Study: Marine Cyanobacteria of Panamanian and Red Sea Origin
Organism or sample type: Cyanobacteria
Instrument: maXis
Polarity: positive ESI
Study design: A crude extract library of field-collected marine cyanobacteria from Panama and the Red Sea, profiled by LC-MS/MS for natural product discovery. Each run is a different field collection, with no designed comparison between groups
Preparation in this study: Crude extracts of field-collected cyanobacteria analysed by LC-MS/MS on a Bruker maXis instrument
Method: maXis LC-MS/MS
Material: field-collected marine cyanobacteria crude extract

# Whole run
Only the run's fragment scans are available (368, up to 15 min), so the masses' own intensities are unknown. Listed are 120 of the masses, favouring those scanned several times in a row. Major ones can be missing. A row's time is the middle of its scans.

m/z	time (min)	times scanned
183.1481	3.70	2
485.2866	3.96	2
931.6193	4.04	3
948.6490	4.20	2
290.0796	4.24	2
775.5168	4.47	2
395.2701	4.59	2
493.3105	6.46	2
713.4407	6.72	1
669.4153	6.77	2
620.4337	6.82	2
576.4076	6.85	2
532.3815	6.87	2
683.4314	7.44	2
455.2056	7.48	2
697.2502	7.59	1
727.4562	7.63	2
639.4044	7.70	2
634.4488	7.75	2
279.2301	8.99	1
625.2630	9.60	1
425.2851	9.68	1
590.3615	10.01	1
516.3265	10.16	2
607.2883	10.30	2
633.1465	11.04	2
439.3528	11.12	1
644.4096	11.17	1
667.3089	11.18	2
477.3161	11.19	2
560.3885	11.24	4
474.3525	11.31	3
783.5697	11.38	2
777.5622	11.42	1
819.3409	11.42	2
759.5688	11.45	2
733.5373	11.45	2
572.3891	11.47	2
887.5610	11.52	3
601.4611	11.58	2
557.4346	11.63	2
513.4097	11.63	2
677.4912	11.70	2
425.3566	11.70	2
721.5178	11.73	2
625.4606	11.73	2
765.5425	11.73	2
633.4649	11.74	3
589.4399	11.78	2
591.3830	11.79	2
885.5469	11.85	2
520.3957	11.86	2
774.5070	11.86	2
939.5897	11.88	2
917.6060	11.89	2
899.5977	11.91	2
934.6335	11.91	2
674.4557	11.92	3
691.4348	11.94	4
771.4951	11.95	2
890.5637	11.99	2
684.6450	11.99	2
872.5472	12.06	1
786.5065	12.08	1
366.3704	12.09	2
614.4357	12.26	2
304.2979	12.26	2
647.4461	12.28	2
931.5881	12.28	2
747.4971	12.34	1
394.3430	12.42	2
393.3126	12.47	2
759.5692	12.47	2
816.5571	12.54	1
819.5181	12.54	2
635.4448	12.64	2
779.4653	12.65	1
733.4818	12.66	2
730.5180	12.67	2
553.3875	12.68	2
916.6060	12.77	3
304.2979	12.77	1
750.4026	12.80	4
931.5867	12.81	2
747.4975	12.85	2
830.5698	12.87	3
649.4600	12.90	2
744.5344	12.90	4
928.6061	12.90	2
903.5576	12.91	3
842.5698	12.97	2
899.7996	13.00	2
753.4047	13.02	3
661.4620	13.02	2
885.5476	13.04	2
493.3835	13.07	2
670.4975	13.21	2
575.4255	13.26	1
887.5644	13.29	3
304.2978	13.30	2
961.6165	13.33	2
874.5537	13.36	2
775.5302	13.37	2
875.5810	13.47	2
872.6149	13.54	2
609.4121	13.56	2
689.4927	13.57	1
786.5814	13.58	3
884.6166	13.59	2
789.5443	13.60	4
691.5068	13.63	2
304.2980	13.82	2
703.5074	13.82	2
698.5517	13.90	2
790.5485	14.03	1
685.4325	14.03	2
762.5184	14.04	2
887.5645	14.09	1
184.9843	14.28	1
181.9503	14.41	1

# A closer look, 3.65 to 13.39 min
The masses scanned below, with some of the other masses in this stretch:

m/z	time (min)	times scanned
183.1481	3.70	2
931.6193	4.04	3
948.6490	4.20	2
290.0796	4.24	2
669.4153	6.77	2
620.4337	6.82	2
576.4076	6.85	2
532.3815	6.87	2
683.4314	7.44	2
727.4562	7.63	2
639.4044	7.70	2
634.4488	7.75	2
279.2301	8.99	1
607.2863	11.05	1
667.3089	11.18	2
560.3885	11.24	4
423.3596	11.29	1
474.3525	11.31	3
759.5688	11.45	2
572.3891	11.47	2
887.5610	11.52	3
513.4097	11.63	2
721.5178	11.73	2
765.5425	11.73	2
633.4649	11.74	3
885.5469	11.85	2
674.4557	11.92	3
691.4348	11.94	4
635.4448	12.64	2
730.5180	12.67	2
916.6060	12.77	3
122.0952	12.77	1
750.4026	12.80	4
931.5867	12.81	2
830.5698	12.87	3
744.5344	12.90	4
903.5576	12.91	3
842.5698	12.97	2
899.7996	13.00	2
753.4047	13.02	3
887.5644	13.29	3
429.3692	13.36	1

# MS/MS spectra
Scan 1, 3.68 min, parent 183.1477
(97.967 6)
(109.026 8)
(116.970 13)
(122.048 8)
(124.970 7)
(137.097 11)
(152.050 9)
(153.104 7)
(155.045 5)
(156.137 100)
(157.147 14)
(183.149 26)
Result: Likely formula C10H18N2O ([M+H]+, ion C10H19N2O+). A better scan would help confirm this.
Assigned peaks: 137.097 C9H13O+ loss of CH6N2 | 153.104 C8H13N2O+ loss of C2H6 | 156.137 C9H18NO+ loss of HCN | 183.149 C10H19N2O+ precursor

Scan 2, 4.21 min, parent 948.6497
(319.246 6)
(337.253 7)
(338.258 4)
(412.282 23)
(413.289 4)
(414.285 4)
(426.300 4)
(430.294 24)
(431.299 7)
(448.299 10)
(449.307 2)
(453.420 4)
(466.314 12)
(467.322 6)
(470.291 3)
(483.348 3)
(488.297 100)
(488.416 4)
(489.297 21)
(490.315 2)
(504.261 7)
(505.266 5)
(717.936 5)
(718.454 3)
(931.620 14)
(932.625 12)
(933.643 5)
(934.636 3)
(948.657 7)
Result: [2M+NH4]+ of C26H43NO6; probably glycocholic acid, CC(CCC(=O)NCC(=O)O)C1CCC2C3C(O)CC4CC(O)CCC4(C)C3CC(O)C12C or a near isomer. This ion alone may not settle the call.
Assigned peaks: 319.246 C17H35O5+ | 337.253 C24H33O+ | 931.620 C52H87N2O12+ loss of NH3 | 932.625 C51H86N3O12+ loss of CH4 | 948.657 C52H90N3O12+ precursor

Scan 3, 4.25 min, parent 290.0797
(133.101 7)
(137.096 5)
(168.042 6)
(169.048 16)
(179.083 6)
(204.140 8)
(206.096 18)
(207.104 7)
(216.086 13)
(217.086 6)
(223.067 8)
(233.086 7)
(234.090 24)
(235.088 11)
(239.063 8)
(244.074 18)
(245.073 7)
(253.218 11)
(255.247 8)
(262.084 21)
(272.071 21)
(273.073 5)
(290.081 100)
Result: Ion formula probably C18H12NO3+.

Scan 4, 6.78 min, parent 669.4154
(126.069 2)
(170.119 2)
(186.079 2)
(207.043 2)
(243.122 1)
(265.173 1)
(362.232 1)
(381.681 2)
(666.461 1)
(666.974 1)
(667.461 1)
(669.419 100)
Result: Ion formula probably C34H62NaO11+. This ion alone may not settle the call.

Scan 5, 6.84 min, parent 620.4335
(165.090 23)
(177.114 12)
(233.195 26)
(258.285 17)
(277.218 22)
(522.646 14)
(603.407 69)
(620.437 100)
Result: [M+NH4]+ of C32H58O10; best candidate, uncertain: Igepal CA, CC(C)(C)CC(C)(C)c1ccc(OCCOCCOCCOCCOCCOCCOCCOCCOCCO)cc1. Likely class: Benzene and substituted derivatives. A better scan would help confirm this.
Ranked candidates for C32H58O10 [M+NH4]+: Igepal CA, CC(C)(C)CC(C)(C)c1ccc(OCCOCCOCCOCCOCCOCCOCCOCCOCCO)cc1: 0.54 | CCCCCCCCc1ccc(OCCOCCOCCOCCOCCOCCOCCOCCOCCO)cc1: 0.12 | not listed: 0.34
Assigned peaks: 165.090 C10H13O2+ | 277.218 C18H29O2+ | 603.407 C32H59O10+ loss of NH3 | 620.437 C32H62NO10+ precursor

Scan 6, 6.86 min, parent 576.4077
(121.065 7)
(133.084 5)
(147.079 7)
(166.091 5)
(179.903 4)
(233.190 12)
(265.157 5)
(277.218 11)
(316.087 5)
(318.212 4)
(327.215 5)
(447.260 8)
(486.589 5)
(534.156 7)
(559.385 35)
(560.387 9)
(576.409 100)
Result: [M+NH4]+ of C30H54O9; best candidate, uncertain: Anapoe-X-114, CC(C)(C)CC(C)(C)c1ccc(OCCOCCOCCOCCOCCOCCOCCOCCO)cc1. Likely class: Benzene and substituted derivatives.
Ranked candidates for C30H54O9 [M+NH4]+: Anapoe-X-114, CC(C)(C)CC(C)(C)c1ccc(OCCOCCOCCOCCOCCOCCOCCOCCO)cc1: 0.69 | CCCCCCCCc1ccc(OCCOCCOCCOCCOCCOCCOCCOCCO)cc1: 0.04 | not listed: 0.27
Assigned peaks: 121.065 C8H9O+ | 133.084 C6H13O3+ | 147.079 C10H11O+ | 233.190 C16H25O+ | 265.157 C19H21O+ | 277.218 C18H29O2+ | 327.215 C18H31O5+ | 447.260 C22H39O9+ | 559.385 C30H55O9+ loss of NH3 | 576.409 C30H58NO9+ precursor

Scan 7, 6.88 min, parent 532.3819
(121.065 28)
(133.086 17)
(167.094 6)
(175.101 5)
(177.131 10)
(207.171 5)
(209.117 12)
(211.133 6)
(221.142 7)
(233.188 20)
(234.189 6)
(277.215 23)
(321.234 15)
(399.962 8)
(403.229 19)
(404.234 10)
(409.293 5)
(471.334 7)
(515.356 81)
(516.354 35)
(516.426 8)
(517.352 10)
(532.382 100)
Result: The ion is C28H54NO8+. Likely class: Benzene and substituted derivatives. A better scan would help confirm this.
Assigned peaks: 121.065 C8H9O+ | 209.117 C12H17O3+ | 211.133 C12H19O3+ | 233.188 C16H25O+ | 277.215 C18H29O2+ | 403.229 C20H35O8+ | 471.334 C26H47O7+ loss of C2H7NO | 515.356 C28H51O8+ loss of NH3 | 516.354 C27H50NO8+ loss of CH4 | 532.382 C28H54NO8+ precursor

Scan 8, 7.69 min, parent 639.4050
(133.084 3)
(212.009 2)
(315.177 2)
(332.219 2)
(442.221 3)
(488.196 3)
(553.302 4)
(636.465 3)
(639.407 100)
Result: Tentatively Nonoxynol-9, CCCCCCCCCc1ccc(OCCOCCOCCOCCOCCOCCOCCOCCOCCO)cc1 or a related isomer (C33H60O10, [M+Na]+). This ion alone may not settle the call.
Assigned peaks: 133.084 C6H13O3+ | 553.302 C27H46NaO10+ loss of C6H14 | 639.407 C33H60NaO10+ precursor

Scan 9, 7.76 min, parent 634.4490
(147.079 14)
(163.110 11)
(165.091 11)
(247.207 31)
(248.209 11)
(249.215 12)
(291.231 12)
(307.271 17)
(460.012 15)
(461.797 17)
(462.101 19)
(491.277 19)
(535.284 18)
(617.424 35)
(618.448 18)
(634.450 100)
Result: Elutes with scan 8, and the two masses fit one molecule, C33H60O10, as [M+Na]+ there and [M+NH4]+ here. Tentatively Nonoxynol-9, CCCCCCCCCc1ccc(OCCOCCOCCOCCOCCOCCOCCOCCOCCO)cc1 or a related isomer (C33H60O10, [M+NH4]+).

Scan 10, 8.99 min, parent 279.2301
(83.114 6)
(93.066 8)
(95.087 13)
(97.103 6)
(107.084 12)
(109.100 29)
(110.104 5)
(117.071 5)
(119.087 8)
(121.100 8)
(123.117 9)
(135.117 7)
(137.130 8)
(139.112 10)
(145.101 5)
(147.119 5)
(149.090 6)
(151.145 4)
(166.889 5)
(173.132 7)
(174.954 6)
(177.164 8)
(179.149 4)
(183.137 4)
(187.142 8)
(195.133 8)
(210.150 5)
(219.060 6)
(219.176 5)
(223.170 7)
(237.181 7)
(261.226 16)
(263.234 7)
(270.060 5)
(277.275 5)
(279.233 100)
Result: Ion formula probably C18H31O2+.

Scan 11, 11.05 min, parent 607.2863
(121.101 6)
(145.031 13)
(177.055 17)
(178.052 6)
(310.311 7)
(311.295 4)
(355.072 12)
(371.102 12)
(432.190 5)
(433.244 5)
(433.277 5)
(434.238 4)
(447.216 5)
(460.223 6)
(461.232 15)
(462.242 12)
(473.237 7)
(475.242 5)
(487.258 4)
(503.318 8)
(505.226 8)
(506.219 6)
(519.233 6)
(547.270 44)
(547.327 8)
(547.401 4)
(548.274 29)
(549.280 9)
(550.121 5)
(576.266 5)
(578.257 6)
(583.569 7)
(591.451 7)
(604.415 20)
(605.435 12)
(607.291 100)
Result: Ion formula probably C33H44NaO9+.
Assigned peaks: 121.101 C9H13+ | 177.055 C10H9O3+ | 473.237 C30H33O5+ | 475.242 C28H36NaO5+ | 607.291 C33H44NaO9+ precursor

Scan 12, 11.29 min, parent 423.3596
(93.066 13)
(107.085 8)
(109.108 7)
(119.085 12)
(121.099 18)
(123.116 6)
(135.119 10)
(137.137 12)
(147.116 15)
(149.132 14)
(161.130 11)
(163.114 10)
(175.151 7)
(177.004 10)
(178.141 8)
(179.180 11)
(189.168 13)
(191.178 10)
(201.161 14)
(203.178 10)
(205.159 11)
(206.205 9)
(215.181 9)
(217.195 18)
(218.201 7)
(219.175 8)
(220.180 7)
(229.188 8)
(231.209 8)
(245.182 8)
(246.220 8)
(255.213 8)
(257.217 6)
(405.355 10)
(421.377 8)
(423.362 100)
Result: Ion formula probably C30H47O+.

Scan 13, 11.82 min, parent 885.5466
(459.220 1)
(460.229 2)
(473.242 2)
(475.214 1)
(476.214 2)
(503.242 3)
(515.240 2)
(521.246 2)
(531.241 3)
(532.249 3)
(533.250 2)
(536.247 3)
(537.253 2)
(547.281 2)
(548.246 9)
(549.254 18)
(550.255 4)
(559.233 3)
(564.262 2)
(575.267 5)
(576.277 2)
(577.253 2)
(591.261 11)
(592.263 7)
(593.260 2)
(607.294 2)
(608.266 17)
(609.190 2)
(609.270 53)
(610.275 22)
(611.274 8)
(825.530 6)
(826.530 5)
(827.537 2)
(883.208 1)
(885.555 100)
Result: Ion formula probably C55H73N4O6+.
Ranked candidates for C55H72N4O6 [M+H]+: CC=C1c2cc3[nH]c4c(c5nc(cc6[nH]c(cc(n2)C1C)c(C(C)=O)c6C)C(C)C5CCC(=O)OCC=C(C)CCCC(C)CCCC(C)CCC=C(C)C)C(C(=O)OC)=C(O)c4c3C: 0.22 | C=Cc1c(C)c2cc3nc(c4c5[nH]c(cc6nc(cc1[nH]2)C(C)=C6CC)c(C)c5C(=O)C4(O)C(=O)OC)C(CCC(=O)OCC=C(C)CCC=C(C)CCCC(C)CCCC(C)C)C3C (in silico): 0.03 | not listed: 0.75
Assigned peaks: 531.241 C33H31N4O3+ | 536.247 C34H34NO5+ | 548.246 C35H34NO5+ | 549.254 C33H33N4O4+ | 559.233 C34H31N4O4+ | 575.267 C35H35N4O4+ | 576.277 C37H38NO5+ | 577.253 C37H37O6+ | 591.261 C35H35N4O5+ | 592.263 C37H38NO6+ | 593.260 C36H37N2O6+ | 607.294 C36H39N4O5+ | 609.270 C35H37N4O6+ | 825.530 C53H69N4O4+ loss of C2H4O2 | 827.537 C54H71N2O5+ loss of CH2N2O | 885.555 C55H73N4O6+ precursor

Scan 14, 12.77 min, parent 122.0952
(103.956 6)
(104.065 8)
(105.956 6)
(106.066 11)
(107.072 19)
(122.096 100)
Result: Ion formula probably C8H12N+.
Ranked candidates for C8H11N [M+H]+: N,N-Dimethylaniline, CN(C)c1ccccc1: 0.48 | not listed: 0.52
Assigned peaks: 106.066 C7H8N+ loss of CH4 | 122.096 C8H12N+ precursor

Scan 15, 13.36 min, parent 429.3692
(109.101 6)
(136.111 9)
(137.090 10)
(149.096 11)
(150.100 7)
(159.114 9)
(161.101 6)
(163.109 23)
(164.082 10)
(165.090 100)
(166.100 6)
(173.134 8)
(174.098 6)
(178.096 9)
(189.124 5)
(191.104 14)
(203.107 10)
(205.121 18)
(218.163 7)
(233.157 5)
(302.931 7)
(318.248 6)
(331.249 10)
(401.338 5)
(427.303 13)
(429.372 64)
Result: Ion formula probably C29H49O2+. A better scan would help confirm this.
Assigned peaks: 109.101 C8H13+ | 149.096 C10H13O+ | 165.090 C10H13O2+ | 173.134 C13H17+ | 203.107 C13H15O2+ | 205.121 C13H17O2+ | 401.338 C27H45O2+ loss of C2H4 | 429.372 C29H49O2+ precursor

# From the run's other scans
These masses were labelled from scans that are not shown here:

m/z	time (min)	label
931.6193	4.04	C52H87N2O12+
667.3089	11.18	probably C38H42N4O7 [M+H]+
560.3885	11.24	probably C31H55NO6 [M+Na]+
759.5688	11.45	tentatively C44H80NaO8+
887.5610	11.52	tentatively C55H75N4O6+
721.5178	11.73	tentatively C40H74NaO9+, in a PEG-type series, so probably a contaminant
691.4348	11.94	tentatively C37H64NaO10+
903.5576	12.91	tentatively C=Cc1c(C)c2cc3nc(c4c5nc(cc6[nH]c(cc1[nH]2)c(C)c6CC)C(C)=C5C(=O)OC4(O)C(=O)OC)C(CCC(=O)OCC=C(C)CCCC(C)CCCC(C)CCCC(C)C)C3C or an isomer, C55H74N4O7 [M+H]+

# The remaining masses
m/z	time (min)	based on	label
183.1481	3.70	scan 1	probably C10H18N2O [M+H]+
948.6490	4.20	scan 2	likely glycocholic acid or an isomer, C26H43NO6 [2M+NH4]+
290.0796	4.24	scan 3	tentatively C18H12NO3+
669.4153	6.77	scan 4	tentatively C34H62NaO11+, in a PEG-type series, so probably a contaminant
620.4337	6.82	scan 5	tentatively Igepal CA, C32H58O10 [M+NH4]+, usually a lab contaminant
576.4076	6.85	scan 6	tentatively Anapoe-X-114, C30H54O9 [M+NH4]+, usually a lab contaminant
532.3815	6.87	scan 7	probably C28H54NO8+
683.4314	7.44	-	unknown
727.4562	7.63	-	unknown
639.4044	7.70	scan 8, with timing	probably [M+Na]+ of the molecule that gives 634.4488 (tentatively Nonoxynol-9 or an isomer), usually a lab contaminant
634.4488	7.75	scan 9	tentatively Nonoxynol-9 or an isomer, C33H60O10 [M+NH4]+, usually a lab contaminant
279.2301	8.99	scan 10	tentatively C18H31O2+
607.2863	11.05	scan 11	tentatively C33H44NaO9+
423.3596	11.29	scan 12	tentatively C30H47O+
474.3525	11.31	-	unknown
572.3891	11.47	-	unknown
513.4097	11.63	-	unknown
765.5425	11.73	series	probably an ethoxylated polymer, in a series 44.026 Da apart in neutral mass
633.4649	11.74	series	probably an ethoxylated polymer, in a series 44.026 Da apart in neutral mass
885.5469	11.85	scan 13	tentatively C55H73N4O6+
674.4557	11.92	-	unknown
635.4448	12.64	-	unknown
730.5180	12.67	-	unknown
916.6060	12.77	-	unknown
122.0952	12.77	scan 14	tentatively C8H12N+
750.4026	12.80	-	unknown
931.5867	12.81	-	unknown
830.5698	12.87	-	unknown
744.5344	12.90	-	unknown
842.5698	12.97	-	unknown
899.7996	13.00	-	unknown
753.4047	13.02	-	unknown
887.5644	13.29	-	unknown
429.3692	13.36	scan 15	tentatively C29H49O2+

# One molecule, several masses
- At 7.75 min, 2 masses probably come from one molecule, tentatively Nonoxynol-9 or an isomer (C33H60O10), usually a lab contaminant: 634.4488 [M+NH4]+ and 639.4044 [M+Na]+.